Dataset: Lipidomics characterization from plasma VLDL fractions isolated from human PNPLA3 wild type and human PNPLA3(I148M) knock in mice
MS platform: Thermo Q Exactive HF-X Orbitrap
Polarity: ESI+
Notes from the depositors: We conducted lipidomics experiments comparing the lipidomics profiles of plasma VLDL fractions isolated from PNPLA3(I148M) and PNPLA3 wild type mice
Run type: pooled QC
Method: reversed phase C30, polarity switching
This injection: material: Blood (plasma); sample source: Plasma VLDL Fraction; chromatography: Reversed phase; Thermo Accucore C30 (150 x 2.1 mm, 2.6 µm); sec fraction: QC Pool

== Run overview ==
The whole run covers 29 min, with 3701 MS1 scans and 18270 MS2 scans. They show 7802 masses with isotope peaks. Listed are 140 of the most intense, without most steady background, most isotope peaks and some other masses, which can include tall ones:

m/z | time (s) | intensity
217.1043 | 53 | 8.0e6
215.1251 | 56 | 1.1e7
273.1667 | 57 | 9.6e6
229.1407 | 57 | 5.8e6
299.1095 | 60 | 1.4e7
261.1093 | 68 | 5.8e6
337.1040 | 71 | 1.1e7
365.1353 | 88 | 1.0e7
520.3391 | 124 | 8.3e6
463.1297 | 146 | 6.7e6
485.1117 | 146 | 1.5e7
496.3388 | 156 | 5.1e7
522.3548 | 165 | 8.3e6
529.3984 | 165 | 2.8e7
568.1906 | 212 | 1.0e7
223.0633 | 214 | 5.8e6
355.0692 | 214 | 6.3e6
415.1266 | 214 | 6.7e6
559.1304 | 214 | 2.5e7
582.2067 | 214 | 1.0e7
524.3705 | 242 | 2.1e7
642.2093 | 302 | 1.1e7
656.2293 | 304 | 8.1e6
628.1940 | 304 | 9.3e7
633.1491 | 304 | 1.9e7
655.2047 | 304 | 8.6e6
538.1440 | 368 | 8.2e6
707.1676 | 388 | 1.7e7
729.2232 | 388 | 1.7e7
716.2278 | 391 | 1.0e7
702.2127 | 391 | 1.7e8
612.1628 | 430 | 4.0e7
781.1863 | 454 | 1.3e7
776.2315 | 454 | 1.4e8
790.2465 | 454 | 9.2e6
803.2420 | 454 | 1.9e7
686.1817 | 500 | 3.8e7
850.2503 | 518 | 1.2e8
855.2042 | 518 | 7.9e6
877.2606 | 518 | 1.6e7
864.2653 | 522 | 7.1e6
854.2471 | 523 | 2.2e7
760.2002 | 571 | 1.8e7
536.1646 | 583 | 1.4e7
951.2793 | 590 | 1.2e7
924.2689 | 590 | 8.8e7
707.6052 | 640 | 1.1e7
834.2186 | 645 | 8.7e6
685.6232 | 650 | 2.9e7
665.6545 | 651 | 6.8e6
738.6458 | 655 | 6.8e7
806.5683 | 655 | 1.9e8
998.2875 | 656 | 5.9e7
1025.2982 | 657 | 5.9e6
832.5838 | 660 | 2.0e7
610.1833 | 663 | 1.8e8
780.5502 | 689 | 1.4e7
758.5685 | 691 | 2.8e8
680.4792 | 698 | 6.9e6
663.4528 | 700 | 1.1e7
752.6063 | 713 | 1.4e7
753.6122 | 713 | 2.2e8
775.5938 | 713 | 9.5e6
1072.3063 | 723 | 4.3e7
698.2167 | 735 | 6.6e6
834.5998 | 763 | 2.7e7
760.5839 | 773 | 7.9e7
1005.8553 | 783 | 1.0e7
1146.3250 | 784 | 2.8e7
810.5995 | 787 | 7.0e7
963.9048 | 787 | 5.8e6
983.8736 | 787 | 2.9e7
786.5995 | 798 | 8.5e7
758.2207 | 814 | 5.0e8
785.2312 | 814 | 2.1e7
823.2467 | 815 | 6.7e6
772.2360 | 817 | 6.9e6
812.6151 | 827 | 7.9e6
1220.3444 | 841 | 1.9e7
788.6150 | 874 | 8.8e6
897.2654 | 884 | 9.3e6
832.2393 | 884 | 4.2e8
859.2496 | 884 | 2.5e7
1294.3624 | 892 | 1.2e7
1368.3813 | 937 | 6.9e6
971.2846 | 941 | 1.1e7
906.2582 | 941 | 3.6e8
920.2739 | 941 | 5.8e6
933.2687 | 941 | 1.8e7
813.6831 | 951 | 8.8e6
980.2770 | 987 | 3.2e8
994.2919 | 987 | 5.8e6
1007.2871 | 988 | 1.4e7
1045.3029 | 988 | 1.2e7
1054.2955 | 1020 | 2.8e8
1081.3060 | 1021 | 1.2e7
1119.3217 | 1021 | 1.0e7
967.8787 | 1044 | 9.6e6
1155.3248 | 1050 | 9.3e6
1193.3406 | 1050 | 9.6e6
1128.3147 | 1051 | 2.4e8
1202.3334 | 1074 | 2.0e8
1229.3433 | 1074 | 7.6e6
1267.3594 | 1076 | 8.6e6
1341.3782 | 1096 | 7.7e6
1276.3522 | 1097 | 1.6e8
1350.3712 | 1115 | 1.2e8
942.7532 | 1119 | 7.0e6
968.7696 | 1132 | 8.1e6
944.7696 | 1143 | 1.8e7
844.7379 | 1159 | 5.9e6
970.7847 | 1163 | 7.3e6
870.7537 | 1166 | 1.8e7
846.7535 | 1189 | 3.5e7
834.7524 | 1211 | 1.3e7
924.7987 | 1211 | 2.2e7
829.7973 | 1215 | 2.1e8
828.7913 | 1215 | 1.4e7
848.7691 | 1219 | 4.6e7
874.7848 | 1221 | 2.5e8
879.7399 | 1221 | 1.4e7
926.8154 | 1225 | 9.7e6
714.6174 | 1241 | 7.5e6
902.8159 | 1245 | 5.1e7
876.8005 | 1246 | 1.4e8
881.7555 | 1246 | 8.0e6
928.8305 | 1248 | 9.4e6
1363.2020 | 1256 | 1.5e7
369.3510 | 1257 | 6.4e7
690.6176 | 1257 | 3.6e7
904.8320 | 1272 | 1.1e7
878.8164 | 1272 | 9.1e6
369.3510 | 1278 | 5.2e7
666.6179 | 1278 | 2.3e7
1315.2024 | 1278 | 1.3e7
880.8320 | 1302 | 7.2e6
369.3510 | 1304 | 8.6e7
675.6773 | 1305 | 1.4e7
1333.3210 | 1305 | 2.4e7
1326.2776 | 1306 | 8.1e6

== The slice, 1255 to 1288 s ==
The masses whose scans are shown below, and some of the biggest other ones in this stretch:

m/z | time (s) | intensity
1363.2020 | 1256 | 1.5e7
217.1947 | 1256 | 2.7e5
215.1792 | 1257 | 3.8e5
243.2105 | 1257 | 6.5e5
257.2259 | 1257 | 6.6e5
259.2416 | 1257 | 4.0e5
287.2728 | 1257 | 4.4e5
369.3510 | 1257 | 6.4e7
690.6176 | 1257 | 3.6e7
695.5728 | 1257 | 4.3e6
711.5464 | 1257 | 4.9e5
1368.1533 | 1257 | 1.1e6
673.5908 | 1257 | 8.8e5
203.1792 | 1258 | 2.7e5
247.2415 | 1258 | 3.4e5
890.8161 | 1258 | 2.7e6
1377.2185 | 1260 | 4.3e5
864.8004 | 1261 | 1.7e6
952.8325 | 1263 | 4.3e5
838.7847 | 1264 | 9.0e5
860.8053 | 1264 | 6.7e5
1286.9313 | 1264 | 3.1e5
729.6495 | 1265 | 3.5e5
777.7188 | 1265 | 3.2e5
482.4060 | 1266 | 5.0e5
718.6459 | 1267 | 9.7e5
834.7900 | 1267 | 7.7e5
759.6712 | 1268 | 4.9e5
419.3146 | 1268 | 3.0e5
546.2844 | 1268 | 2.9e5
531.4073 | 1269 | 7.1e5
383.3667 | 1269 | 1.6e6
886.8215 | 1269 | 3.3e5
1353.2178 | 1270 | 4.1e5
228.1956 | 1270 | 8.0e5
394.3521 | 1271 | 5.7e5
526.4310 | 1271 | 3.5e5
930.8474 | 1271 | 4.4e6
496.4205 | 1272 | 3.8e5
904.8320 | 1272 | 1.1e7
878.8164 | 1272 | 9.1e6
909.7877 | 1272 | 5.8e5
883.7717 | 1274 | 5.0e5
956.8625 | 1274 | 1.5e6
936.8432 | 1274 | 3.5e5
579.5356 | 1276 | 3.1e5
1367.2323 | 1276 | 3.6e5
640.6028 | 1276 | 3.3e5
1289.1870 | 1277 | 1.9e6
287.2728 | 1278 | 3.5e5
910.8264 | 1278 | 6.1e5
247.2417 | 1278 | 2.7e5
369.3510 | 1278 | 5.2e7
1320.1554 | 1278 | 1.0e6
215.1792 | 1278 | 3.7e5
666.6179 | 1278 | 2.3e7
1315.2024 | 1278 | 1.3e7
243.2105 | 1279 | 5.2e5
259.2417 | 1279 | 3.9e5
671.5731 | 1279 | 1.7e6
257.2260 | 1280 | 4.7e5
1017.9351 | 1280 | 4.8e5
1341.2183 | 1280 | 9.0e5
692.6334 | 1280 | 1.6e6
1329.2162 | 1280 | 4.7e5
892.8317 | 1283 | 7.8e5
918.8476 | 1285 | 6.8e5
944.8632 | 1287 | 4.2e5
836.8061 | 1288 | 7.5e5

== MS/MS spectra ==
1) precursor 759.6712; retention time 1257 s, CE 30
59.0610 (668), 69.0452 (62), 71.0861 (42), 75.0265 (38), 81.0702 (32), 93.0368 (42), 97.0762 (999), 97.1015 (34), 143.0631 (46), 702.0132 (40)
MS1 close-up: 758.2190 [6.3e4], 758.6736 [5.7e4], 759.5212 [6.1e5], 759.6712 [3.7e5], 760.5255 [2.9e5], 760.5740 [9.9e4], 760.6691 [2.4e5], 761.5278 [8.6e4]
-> Low-mass fragments fit 97.0762 C5H9N2+, 69.0452 C3H5N2+. The spectrum may be mixed.

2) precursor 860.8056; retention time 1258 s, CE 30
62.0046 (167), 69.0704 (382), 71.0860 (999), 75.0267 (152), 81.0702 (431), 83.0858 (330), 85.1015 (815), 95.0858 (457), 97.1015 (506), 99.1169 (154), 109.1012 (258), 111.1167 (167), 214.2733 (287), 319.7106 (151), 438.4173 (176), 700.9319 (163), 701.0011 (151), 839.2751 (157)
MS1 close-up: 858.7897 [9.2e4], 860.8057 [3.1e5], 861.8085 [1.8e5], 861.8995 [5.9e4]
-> Ion formula probably C55H106NO5+.
Annotated peaks:
  69.0704 C5H9+
  71.0860 C5H11+
  81.0702 C6H9+
  83.0858 C6H11+
  85.1015 C6H13+
  95.0858 C7H11+
  97.1015 C7H13+
  99.1169 C7H15+
  109.1012 C8H13+
  111.1167 C8H15+

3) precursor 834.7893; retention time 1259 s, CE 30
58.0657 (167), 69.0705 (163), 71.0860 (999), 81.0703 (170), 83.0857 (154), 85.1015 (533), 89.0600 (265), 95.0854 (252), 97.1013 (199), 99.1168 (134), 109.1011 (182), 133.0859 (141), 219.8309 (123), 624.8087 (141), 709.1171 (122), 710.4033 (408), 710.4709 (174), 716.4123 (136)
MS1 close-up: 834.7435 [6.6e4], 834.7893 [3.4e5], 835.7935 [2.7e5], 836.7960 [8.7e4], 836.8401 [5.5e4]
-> Ion formula probably C53H104NO5+.
Annotated peaks:
  69.0705 C5H9+
  71.0860 C5H11+
  81.0703 C6H9+
  83.0857 C6H11+
  85.1015 C6H13+
  95.0854 C7H11+
  97.1013 C7H13+
  99.1168 C7H15+
  109.1011 C8H13+

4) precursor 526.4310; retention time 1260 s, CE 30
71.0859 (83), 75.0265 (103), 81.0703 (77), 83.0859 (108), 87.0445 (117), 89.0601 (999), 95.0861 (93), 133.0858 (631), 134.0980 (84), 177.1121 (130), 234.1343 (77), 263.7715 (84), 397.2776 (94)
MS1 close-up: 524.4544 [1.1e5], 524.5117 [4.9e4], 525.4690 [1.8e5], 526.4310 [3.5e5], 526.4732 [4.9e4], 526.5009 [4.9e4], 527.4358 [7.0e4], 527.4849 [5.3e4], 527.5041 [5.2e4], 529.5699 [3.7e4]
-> Ion formula probably C27H60NO8+. Confidence 0.62.
Chance of each structure for C27H56O8 [M+NH4]+:
  CCCCCCCCCCCCCOCCOCCOCCOCCOCCOCCOCCO, p=0.12
  CC(C)CCCCCCCCCCOCCOCCOCCOCCOCCOCCOCCO, p=0.03
  CCCCCCCCCCCC(C)OCCOCCOCCOCCOCCOCCOCCO (in silico), p=0.03
  other, p=0.82
Annotated peaks:
  71.0859 C5H11+
  81.0703 C6H9+
  83.0859 C6H11+
  87.0445 C4H7O2+
  95.0861 C7H11+
  234.1343 C10H20NO5+

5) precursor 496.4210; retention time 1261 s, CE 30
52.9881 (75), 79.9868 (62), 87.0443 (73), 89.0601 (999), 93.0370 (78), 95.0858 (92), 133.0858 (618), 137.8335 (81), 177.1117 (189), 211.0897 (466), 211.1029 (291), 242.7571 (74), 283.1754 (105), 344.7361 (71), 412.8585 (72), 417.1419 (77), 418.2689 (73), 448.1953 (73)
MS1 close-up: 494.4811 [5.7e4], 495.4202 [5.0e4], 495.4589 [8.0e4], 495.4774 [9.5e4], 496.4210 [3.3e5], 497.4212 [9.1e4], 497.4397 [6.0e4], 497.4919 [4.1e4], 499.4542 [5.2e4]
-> C26H58NO7+; most likely C26H54O7 as [M+NH4]+. No structure assigned. Confidence 0.90. Class: Organooxygen compounds. A better scan would help confirm this.
Chance of each structure for C26H54O7 [M+NH4]+:
  3,6,9,12,15,18-Hexaoxadotriacontan-1-ol, CCCCCCCCCCCCCCOCCOCCOCCOCCOCCOCCO, p=0.42
  other, p=0.58
Annotated peaks:
  87.0443 C4H7O2+
  95.0858 C7H11+
  283.1754 C12H27O7+

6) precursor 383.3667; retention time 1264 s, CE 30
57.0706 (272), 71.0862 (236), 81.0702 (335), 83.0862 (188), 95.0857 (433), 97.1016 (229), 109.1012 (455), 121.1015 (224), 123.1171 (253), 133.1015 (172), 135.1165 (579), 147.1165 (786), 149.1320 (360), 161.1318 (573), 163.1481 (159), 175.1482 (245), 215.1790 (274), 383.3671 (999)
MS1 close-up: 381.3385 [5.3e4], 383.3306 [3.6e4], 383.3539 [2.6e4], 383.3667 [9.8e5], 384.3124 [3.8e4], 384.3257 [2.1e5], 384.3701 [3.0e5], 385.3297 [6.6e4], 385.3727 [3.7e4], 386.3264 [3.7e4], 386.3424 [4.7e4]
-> Ion formula C28H47+; adduct and structure open. Confidence 1.00. Class: Steroids and steroid derivatives.
Chance of each structure:
  Campesterol, CC(C)C(C)CCC(C)C1CCC2C3CC=C4CC(O)CCC4(C)C3CCC12C as [M+H-H2O]+, p=0.26
  6alpha-hydroxycampestanol, CC(C)C(C)CCC(C)C1CCC2C3CC(O)C4CC(O)CCC4(C)C3CCC12C as [M+H-2H2O]+, p=0.04
  other, p=0.70
Annotated peaks:
  57.0706 C4H9+
  71.0862 C5H11+
  81.0702 C6H9+
  83.0862 C6H11+
  95.0857 C7H11+
  97.1016 C7H13+
  109.1012 C8H13+
  121.1015 C9H13+
  123.1171 C9H15+
  133.1015 C10H13+
  135.1165 C10H15+
  147.1165 C11H15+
  149.1320 C11H17+
  161.1318 C12H17+
  163.1481 C12H19+
  175.1482 C13H19+
  215.1790 C16H23+
  383.3671 precursor

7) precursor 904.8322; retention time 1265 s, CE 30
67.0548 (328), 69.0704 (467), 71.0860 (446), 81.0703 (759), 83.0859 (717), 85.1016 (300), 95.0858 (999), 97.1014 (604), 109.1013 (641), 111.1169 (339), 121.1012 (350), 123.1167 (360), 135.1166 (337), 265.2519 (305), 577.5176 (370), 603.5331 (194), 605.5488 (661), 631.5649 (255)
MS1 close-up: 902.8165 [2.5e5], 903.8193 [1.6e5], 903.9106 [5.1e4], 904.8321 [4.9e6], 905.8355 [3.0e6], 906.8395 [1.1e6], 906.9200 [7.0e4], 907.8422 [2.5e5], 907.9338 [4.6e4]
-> Level 3: TG 54:2 | C57H106O6 | [M+NH4]+.
Annotated peaks:
  67.0548 C5H7+
  69.0704 C5H9+
  71.0860 C5H11+
  81.0703 C6H9+
  83.0859 C6H11+
  85.1016 C6H13+
  95.0858 C7H11+
  97.1014 C7H13+
  109.1013 C8H13+
  111.1169 C8H15+
  121.1012 C9H13+
  123.1167 C9H15+
  135.1166 C10H15+
  265.2519 C18H33O+
  631.5649 C41H75O4+

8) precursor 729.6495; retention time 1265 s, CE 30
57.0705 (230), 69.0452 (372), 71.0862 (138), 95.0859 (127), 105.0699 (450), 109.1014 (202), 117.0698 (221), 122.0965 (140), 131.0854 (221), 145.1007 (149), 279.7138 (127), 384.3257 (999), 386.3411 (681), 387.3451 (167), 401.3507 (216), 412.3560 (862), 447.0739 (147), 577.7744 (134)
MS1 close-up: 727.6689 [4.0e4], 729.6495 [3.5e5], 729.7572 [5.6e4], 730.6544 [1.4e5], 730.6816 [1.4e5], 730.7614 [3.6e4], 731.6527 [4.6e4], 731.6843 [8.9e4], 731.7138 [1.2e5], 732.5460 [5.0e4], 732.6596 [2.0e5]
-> Tentative formulas, best first: C46H85N2O4+ 0.70. Under C46H85N2O4+: fragments: 386.3411 C26H44NO+, 384.3257 C26H42NO+, 145.1007 C11H13+, 131.0854 C10H11+, 122.0965 C8H12N+, 117.0698 C9H9+, 109.1014 C8H13+, 105.0699 C8H9+, 95.0859 C7H11+, 71.0862 C5H11+, 69.0452 C3H5N2+, 57.0705 C4H9+.

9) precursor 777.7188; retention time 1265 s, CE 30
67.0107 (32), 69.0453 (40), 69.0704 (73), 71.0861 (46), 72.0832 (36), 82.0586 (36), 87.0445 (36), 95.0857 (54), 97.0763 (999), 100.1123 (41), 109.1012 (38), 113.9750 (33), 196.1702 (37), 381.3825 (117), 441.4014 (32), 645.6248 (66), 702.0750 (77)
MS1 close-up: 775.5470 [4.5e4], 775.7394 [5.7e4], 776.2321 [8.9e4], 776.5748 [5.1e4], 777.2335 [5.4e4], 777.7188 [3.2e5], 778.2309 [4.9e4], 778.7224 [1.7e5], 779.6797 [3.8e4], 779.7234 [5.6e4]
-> Low-mass fragments fit 97.0763 C5H9N2+, 95.0857 C7H11+, 69.0704 C5H9+.

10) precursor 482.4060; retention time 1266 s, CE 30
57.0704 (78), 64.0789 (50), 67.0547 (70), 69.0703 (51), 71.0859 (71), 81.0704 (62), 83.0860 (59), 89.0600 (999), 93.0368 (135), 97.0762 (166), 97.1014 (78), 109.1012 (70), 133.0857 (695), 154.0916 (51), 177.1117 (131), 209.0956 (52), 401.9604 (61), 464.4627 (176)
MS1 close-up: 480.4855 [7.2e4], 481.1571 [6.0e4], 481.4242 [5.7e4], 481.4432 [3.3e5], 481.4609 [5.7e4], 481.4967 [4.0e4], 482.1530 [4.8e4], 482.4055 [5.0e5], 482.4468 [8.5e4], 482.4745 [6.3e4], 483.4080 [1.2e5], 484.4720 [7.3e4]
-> [M+NH4]+ of C25H52O7; a weak lead is CCCCCCCCCCCCCOCCOCCOCCOCCOCCOCCO or something close to it. Confidence 0.51.
Chance of each structure for C25H52O7 [M+NH4]+:
  CCCCCCCCCCCCCOCCOCCOCCOCCOCCOCCO, p=0.30
  CC(C)CCCCCCCCCCOCCOCCOCCOCCOCCOCCO, p=0.04
  other, p=0.66
Annotated peaks:
  57.0704 C4H9+
  67.0547 C5H7+
  69.0703 C5H9+
  71.0859 C5H11+
  81.0704 C6H9+
  83.0860 C6H11+
  97.1014 C7H13+
  109.1012 C8H13+

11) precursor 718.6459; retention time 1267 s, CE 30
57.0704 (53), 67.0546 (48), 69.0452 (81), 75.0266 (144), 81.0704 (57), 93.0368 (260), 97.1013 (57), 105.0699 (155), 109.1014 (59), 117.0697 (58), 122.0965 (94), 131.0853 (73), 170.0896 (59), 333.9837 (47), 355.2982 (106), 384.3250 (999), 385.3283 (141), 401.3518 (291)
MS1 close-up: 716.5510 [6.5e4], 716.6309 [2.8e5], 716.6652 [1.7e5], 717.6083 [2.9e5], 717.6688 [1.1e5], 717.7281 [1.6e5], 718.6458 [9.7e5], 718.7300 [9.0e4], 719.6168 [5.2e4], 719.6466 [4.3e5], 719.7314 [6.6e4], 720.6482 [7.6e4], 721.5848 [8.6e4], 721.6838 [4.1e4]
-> Low-mass fragments fit 131.0853 C10H11+, 122.0965 C8H12N+, 117.0697 C9H9+, 109.1014 C8H13+, 105.0699 C8H9+, 97.1013 C7H13+, 81.0704 C6H9+, 69.0452 C3H5N2+, 57.0704 C4H9+.

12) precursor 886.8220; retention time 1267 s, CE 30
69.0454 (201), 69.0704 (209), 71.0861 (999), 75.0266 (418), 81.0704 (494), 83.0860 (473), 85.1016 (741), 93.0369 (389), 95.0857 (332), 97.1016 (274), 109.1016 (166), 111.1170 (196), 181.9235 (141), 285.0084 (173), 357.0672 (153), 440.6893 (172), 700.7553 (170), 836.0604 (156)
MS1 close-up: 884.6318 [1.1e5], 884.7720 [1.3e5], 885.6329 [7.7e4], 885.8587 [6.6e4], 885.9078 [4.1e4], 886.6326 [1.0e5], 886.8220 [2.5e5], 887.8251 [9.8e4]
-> Ion formula probably C57H108NO5+. This spectrum alone may not be enough to confirm it. Confidence 0.72.
Annotated peaks:
  69.0704 C5H9+
  71.0861 C5H11+
  81.0704 C6H9+
  83.0860 C6H11+
  85.1016 C6H13+
  95.0857 C7H11+
  97.1016 C7H13+
  109.1016 C8H13+
  111.1170 C8H15+

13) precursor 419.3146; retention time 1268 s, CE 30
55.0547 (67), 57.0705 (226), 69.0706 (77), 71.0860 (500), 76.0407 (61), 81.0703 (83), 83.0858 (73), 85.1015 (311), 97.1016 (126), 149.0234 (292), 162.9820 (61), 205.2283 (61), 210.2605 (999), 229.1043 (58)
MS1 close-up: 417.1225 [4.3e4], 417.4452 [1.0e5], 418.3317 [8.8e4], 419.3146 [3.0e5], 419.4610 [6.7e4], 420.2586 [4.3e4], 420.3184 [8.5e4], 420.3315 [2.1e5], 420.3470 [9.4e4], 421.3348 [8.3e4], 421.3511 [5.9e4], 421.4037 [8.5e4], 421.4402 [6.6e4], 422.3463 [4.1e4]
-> C26H43O4+; most likely C26H42O4 as [M+H]+. No structure assigned. Confidence 0.82.
Chance of each structure for C26H42O4 [M+H]+:
  Maxacalcitol, C=C1C(=CC=C2CCCC3(C)C2CCC3C(C)OCCC(C)(C)O)CC(O)CC1O, p=0.44
  Diisononyl phthalate, CC(C)CCCCCCOC(=O)c1ccccc1C(=O)OCCCCCCC(C)C, p=0.13
  Dinonyl phthalate, CCCCCCCCCOC(=O)c1ccccc1C(=O)OCCCCCCCCC, p=0.04
  other, p=0.39
Annotated peaks:
  55.0547 C4H7+
  57.0705 C4H9+
  69.0706 C5H9+
  71.0860 C5H11+
  81.0703 C6H9+
  83.0858 C6H11+
  85.1015 C6H13+
  97.1016 C7H13+
  149.0234 C8H5O3+

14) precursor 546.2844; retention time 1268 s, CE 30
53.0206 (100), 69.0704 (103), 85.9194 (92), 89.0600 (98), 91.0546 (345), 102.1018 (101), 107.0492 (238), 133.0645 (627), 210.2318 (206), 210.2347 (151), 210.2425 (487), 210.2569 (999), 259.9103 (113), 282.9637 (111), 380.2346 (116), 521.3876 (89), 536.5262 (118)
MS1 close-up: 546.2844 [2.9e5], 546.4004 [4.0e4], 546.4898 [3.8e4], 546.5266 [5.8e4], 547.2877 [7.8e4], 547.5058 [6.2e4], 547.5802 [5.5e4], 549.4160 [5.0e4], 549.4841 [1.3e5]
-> Low-mass fragments fit 133.0645 C9H9O+, 107.0492 C7H7O+, 91.0546 C7H7+, 89.0600 C4H9O2+, 69.0704 C5H9+.

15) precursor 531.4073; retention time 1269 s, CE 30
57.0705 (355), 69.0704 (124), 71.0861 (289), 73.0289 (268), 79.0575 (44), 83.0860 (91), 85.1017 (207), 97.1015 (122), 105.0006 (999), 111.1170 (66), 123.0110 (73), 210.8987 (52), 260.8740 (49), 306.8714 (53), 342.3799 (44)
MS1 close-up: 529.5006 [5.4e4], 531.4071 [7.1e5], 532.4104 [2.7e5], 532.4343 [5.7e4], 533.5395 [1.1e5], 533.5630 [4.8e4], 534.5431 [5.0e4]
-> Likely CCCCCCCCCCCCOC(=O)CCSCCC(=O)OCCCCCCC(O)CCCCC or a close isomer (C30H58O5S, [M+H]+). Confidence 0.85.
Annotated peaks:
  57.0705 C4H9+
  69.0704 C5H9+
  71.0861 C5H11+
  73.0289 C3H5O2+
  83.0860 C6H11+
  85.1017 C6H13+
  97.1015 C7H13+
  105.0006 C3H5O2S+
  111.1170 C8H15+
  123.0110 C3H7O3S+

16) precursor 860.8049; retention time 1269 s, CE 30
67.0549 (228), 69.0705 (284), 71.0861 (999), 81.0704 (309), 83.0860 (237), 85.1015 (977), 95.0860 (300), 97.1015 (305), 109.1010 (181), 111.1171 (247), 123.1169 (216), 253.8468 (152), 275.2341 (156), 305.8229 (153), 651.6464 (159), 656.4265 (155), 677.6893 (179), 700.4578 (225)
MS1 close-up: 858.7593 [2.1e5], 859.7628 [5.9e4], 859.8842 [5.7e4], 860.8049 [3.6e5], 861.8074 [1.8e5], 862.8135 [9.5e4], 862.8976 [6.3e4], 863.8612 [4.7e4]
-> Ion formula probably C55H106NO5+. Another ion of the same compound would help confirm this. Confidence 0.75.
Annotated peaks:
  67.0549 C5H7+
  69.0705 C5H9+
  71.0861 C5H11+
  81.0704 C6H9+
  83.0860 C6H11+
  85.1015 C6H13+
  95.0860 C7H11+
  97.1015 C7H13+
  109.1010 C8H13+
  111.1171 C8H15+
  123.1169 C9H15+

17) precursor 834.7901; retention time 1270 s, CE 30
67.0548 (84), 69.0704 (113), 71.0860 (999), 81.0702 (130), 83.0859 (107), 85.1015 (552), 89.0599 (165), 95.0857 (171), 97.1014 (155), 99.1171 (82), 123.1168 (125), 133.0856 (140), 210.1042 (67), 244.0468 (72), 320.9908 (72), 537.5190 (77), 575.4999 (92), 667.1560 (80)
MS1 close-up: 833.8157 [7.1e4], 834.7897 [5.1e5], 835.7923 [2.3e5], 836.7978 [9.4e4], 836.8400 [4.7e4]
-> Ion formula probably C53H104NO5+.
Annotated peaks:
  67.0548 C5H7+
  69.0704 C5H9+
  71.0860 C5H11+
  81.0702 C6H9+
  83.0859 C6H11+
  85.1015 C6H13+
  95.0857 C7H11+
  97.1014 C7H13+
  99.1171 C7H15+
  123.1168 C9H15+

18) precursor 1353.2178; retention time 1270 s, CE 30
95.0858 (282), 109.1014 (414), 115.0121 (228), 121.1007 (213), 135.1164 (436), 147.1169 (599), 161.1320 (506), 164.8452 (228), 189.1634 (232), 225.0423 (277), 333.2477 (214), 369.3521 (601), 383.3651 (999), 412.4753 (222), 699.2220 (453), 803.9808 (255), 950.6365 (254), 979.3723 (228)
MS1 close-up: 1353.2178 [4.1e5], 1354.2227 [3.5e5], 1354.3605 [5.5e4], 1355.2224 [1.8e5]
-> Low-mass fragments fit 147.1169 C11H15+, 109.1014 C8H13+, 95.0858 C7H11+.

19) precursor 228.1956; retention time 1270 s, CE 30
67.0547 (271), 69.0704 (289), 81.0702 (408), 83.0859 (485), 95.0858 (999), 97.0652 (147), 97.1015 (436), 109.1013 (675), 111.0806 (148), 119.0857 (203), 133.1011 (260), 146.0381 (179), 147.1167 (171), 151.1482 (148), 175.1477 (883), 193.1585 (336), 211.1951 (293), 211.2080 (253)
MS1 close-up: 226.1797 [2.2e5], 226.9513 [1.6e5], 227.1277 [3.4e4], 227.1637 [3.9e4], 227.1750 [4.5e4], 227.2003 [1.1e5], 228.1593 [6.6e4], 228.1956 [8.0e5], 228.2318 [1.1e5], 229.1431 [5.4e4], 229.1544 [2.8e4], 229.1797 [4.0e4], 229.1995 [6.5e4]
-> Ion formula C13H26NO2+; adduct and structure open. Confidence 1.00. Class: Fatty Acyls.
Annotated peaks:
  67.0547 C5H7+
  69.0704 C5H9+
  81.0702 C6H9+
  83.0859 C6H11+
  95.0858 C7H11+
  97.0652 C6H9O+
  97.1015 C7H13+
  109.1013 C8H13+
  111.0806 C7H11O+
  119.0857 C9H11+
  133.1011 C10H13+
  147.1167 C11H15+
  151.1482 C11H19+ (C2H7NO2 lost)
  175.1477 C13H19+ (2 H2O + NH3 lost)
  193.1585 C13H21O+ (H2O + NH3 lost)

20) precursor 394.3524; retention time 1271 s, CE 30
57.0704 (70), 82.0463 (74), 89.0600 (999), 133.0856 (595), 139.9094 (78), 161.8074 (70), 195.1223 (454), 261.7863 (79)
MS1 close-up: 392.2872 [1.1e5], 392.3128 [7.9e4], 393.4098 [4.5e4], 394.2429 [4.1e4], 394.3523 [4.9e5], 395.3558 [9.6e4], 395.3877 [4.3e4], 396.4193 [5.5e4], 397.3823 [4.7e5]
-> C21H48NO5+; most likely C21H44O5 as [M+NH4]+. No structure assigned. Confidence 0.95.
Chance of each structure for C21H44O5 [M+NH4]+:
  2-[2-[2-(2-tridecoxyethoxy)ethoxy]ethoxy]ethanol, CCCCCCCCCCCCCOCCOCCOCCOCCO, p=0.09
  2-[2-[2-(2-tridecan-7-yloxyethoxy)ethoxy]ethoxy]ethanol, CCCCCCC(CCCCCC)OCCOCCOCCOCCO, p=0.06
  CCCCCCCCCCCC(C)OCCOCCOCCOCCO (in silico), p=0.04
  other, p=0.81
Annotated peaks:
  57.0704 C4H9+
  195.1223 C8H19O5+

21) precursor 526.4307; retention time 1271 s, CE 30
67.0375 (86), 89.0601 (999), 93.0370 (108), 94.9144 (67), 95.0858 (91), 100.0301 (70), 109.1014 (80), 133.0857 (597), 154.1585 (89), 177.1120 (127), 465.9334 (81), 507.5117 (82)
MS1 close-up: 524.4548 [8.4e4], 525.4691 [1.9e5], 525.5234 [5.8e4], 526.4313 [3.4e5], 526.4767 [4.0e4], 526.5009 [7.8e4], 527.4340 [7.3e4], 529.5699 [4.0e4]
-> C27H60NO8+; most likely C27H56O8 as [M+NH4]+. No structure assigned. Confidence 0.91.
Chance of each structure for C27H56O8 [M+NH4]+:
  CCCCCCCCCCCCCOCCOCCOCCOCCOCCOCCOCCO, p=0.19
  CCCCCCCCCCCC(C)OCCOCCOCCOCCOCCOCCOCCO (in silico), p=0.10
  other, p=0.71
Annotated peaks:
  95.0858 C7H11+
  109.1014 C8H13+
  154.1585 C10H20N+

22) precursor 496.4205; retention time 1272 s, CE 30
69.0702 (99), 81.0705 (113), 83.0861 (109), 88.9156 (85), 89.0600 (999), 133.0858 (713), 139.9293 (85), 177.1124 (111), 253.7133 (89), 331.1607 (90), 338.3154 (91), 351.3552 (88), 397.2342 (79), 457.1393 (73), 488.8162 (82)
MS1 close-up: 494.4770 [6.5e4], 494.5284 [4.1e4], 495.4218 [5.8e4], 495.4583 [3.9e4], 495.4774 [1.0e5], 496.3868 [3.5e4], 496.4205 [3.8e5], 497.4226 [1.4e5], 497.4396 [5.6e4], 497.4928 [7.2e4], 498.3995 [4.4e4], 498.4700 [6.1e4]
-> [M+NH4]+ of C26H54O7; a weak lead is 3,6,9,12,15,18-Hexaoxadotriacontan-1-ol, CCCCCCCCCCCCCCOCCOCCOCCOCCOCCOCCO or something close to it. Confidence 0.51.
Chance of each structure for C26H54O7 [M+NH4]+:
  3,6,9,12,15,18-Hexaoxadotriacontan-1-ol, CCCCCCCCCCCCCCOCCOCCOCCOCCOCCOCCO, p=0.27
  other, p=0.73
Annotated peaks:
  69.0702 C5H9+
  81.0705 C6H9+
  83.0861 C6H11+

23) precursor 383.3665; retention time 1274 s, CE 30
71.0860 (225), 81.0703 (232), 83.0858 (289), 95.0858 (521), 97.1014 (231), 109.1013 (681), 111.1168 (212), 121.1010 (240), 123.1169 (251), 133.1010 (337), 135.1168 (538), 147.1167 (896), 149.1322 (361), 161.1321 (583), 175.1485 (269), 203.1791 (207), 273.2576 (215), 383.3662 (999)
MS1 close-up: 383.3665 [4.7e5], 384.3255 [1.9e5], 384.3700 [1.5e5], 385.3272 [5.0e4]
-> Ion formula C28H47+; adduct and structure open. Confidence 1.00.
Annotated peaks:
  71.0860 C5H11+
  81.0703 C6H9+
  83.0858 C6H11+
  95.0858 C7H11+
  97.1014 C7H13+
  109.1013 C8H13+
  111.1168 C8H15+
  121.1010 C9H13+
  123.1169 C9H15+
  133.1010 C10H13+
  135.1168 C10H15+
  147.1167 C11H15+
  149.1322 C11H17+
  161.1321 C12H17+
  175.1485 C13H19+
  203.1791 C15H23+
  273.2576 C20H33+
  383.3662 precursor

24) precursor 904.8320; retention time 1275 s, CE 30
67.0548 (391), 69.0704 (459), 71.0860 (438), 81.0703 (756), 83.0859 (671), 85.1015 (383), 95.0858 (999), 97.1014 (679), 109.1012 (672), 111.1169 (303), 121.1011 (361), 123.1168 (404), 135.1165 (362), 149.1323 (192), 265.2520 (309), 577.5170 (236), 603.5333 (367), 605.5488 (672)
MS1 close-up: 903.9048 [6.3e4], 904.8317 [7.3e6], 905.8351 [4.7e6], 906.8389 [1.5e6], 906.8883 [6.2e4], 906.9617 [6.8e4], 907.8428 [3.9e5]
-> [M+NH4]+ of TG 54:2, C57H106O6 (rule-based lipid annotation).
Annotated peaks:
  67.0548 C5H7+
  69.0704 C5H9+
  71.0860 C5H11+
  81.0703 C6H9+
  83.0859 C6H11+
  85.1015 C6H13+
  95.0858 C7H11+
  97.1014 C7H13+
  109.1012 C8H13+
  111.1169 C8H15+
  121.1011 C9H13+
  123.1168 C9H15+
  135.1165 C10H15+
  149.1323 C11H17+
  265.2520 C18H33O+

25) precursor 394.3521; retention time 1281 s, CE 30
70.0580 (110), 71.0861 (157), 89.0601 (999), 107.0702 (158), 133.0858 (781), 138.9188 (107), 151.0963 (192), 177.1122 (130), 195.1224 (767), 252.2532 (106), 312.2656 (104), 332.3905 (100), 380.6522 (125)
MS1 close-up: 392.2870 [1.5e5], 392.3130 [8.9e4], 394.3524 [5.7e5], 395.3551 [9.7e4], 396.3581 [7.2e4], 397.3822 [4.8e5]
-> C21H48NO5+; most likely C21H44O5 as [M+NH4]+. No structure assigned. Confidence 0.96. Class: Organooxygen compounds.
Chance of each structure for C21H44O5 [M+NH4]+:
  2-[2-[2-(2-tridecoxyethoxy)ethoxy]ethoxy]ethanol, CCCCCCCCCCCCCOCCOCCOCCOCCO, p=0.09
  2-[2-[2-(2-tridecan-7-yloxyethoxy)ethoxy]ethoxy]ethanol, CCCCCCC(CCCCCC)OCCOCCOCCOCCO, p=0.06
  CCCCCCCCCCCC(C)OCCOCCOCCOCCO (in silico), p=0.04
  other, p=0.81
Annotated peaks:
  71.0861 C5H11+
  107.0702 C4H11O3+
  151.0963 C6H15O4+
  195.1224 C8H19O5+

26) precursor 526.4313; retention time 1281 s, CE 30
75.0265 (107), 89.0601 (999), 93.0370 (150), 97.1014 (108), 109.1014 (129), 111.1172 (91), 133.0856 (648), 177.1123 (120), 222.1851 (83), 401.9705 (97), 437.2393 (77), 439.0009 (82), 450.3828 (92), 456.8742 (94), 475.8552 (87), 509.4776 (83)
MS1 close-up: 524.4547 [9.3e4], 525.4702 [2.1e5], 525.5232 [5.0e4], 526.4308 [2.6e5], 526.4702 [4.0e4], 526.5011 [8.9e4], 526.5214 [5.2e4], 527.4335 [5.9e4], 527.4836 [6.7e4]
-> C27H60NO8+; most likely C27H56O8 as [M+NH4]+. No structure assigned. Confidence 0.92. Class: Organooxygen compounds. A better scan would help confirm this.
Chance of each structure for C27H56O8 [M+NH4]+:
  CCCCCCCCCCCCCOCCOCCOCCOCCOCCOCCOCCO, p=0.17
  CCCCCCCCCCCC(C)OCCOCCOCCOCCOCCOCCOCCO (in silico), p=0.09
  other, p=0.74
Annotated peaks:
  97.1014 C7H13+
  109.1014 C8H13+
  111.1172 C8H15+
  222.1851 C14H24NO+

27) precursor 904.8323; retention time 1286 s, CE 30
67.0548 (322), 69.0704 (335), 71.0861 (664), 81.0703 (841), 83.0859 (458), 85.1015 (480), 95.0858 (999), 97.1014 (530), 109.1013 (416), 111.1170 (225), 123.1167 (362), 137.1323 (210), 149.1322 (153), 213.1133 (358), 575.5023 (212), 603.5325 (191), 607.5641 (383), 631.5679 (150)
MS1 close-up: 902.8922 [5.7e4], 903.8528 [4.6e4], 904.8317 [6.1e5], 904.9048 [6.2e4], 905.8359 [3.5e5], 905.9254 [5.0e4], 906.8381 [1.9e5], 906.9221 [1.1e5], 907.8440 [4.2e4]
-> Level 3: TG 54:2 | C57H106O6 | [M+NH4]+.
Annotated peaks:
  67.0548 C5H7+
  69.0704 C5H9+
  71.0861 C5H11+
  81.0703 C6H9+
  83.0859 C6H11+
  85.1015 C6H13+
  95.0858 C7H11+
  97.1014 C7H13+
  109.1013 C8H13+
  111.1170 C8H15+
  123.1167 C9H15+
  137.1323 C10H17+
  149.1322 C11H17+
  213.1133 C11H17O4+
  575.5023 C37H67O4+
  631.5679 C41H75O4+

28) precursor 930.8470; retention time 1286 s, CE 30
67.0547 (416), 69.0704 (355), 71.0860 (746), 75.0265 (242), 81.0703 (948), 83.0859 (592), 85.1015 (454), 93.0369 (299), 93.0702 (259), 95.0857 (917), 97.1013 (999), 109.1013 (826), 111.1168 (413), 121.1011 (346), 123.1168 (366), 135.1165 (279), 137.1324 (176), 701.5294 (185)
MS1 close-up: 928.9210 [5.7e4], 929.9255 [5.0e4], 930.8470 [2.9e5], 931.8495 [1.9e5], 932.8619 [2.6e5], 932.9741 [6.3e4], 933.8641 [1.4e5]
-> Ion formula probably C59H112NO6+.
Annotated peaks:
  67.0547 C5H7+
  69.0704 C5H9+
  71.0860 C5H11+
  81.0703 C6H9+
  83.0859 C6H11+
  85.1015 C6H13+
  93.0702 C7H9+
  95.0857 C7H11+
  97.1013 C7H13+
  109.1013 C8H13+
  111.1168 C8H15+
  121.1011 C9H13+
  123.1168 C9H15+
  135.1165 C10H15+
  137.1324 C10H17+

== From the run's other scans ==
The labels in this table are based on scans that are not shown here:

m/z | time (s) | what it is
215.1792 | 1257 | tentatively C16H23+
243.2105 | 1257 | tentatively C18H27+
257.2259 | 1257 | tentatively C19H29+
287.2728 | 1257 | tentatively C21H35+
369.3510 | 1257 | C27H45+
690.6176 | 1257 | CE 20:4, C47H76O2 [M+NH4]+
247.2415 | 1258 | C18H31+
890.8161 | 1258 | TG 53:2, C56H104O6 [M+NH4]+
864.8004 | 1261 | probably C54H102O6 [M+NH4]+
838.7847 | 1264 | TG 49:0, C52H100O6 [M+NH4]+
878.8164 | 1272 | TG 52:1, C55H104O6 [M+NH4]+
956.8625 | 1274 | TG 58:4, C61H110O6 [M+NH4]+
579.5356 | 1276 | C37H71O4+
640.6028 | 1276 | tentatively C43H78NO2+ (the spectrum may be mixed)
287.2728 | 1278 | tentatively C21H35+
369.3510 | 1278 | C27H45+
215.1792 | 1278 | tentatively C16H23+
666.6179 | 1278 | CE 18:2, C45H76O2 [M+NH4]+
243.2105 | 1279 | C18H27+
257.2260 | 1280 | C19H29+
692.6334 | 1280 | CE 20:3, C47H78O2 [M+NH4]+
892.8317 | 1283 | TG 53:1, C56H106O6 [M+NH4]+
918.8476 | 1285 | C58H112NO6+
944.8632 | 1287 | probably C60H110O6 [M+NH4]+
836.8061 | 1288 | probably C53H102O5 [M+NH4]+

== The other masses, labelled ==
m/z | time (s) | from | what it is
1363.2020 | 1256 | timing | probably [2M+NH4]+ of the molecule that gives 690.6176 (CE 20:4)
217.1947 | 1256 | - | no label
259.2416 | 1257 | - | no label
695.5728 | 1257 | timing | probably [M+Na]+ of the molecule that gives 690.6176 (CE 20:4)
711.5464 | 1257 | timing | probably [M+K]+ of the molecule that gives 690.6176 (CE 20:4)
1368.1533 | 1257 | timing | probably [2M+Na]+ of the molecule that gives 690.6176 (CE 20:4)
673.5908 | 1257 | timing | probably [M+H]+ of the molecule that gives 690.6176 (CE 20:4)
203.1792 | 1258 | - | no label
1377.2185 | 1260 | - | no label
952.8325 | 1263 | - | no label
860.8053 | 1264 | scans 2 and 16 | tentatively C55H106NO5+
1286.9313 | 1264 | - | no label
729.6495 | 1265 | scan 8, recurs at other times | no label (perhaps background, or a peak's tail)
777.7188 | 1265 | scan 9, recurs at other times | no label (perhaps background, or a peak's tail)
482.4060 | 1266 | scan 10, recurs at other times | tentatively CCCCCCCCCCCCCOCCOCCOCCOCCOCCOCCO or an isomer, C25H52O7 [M+NH4]+, usually a lab contaminant (perhaps background, or a peak's tail)
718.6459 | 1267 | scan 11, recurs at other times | no label (perhaps background, or a peak's tail)
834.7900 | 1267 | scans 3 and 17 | tentatively C53H104NO5+
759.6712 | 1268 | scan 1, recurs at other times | no label (perhaps background, or a peak's tail)
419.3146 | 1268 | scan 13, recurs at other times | probably C26H42O4 [M+H]+ (perhaps background, or a peak's tail)
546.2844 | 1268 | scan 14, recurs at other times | no label (perhaps background, or a peak's tail)
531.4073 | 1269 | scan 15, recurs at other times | likely CCCCCCCCCCCCOC(=O)CCSCCC(=O)OCCCCCCC(O)CCCCC or an isomer, C30H58O5S [M+H]+, usually a lab contaminant (perhaps background, or a peak's tail)
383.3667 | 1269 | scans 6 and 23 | C28H47+
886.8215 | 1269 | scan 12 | tentatively C57H108NO5+
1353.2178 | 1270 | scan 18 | no label
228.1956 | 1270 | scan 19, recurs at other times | C13H26NO2+ (perhaps background, or a peak's tail)
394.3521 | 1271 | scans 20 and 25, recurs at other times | probably C21H44O5 [M+NH4]+ (perhaps background, or a peak's tail)
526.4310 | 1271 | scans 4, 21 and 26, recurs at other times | probably C27H56O8 [M+NH4]+ (perhaps background, or a peak's tail)
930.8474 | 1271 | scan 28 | tentatively C59H112NO6+
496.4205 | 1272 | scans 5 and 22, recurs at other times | tentatively 3,6,9,12,15,18-Hexaoxadotriacontan-1-ol or an isomer, C26H54O7 [M+NH4]+, usually a lab contaminant (perhaps background, or a peak's tail)
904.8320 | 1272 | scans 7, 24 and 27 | TG 54:2, C57H106O6 [M+NH4]+
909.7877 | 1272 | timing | probably [M+Na]+ of the molecule that gives 904.8320 (TG 54:2)
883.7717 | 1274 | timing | probably [M+Na]+ of the molecule that gives 878.8164 (TG 52:1)
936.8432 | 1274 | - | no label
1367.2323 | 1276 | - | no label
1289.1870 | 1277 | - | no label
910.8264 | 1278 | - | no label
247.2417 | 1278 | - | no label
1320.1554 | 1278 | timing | probably [2M+Na]+ of the molecule that gives 666.6179 (CE 18:2)
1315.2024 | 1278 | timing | probably [2M+NH4]+ of the molecule that gives 666.6179 (CE 18:2)
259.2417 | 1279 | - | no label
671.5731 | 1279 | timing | probably [M+Na]+ of the molecule that gives 666.6179 (CE 18:2)
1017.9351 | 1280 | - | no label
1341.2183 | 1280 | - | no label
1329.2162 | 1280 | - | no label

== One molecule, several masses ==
- At 1257 s, 6 masses probably come from one molecule, CE 20:4 (C47H76O2): 690.6176 [M+NH4]+, 673.5908 [M+H]+, 695.5728 [M+Na]+, 711.5464 [M+K]+, 1368.1533 [2M+Na]+ and 1363.2020 [2M+NH4]+.
- At 1272 s, 2 masses probably come from one molecule, TG 54:2 (C57H106O6): 904.8320 [M+NH4]+ and 909.7877 [M+Na]+.
- At 1272 s, 2 masses probably come from one molecule, TG 52:1 (C55H104O6): 878.8164 [M+NH4]+ and 883.7717 [M+Na]+.
- At 1278 s, 4 masses probably come from one molecule, CE 18:2 (C45H76O2): 666.6179 [M+NH4]+, 671.5731 [M+Na]+, 1320.1554 [2M+Na]+ and 1315.2024 [2M+NH4]+.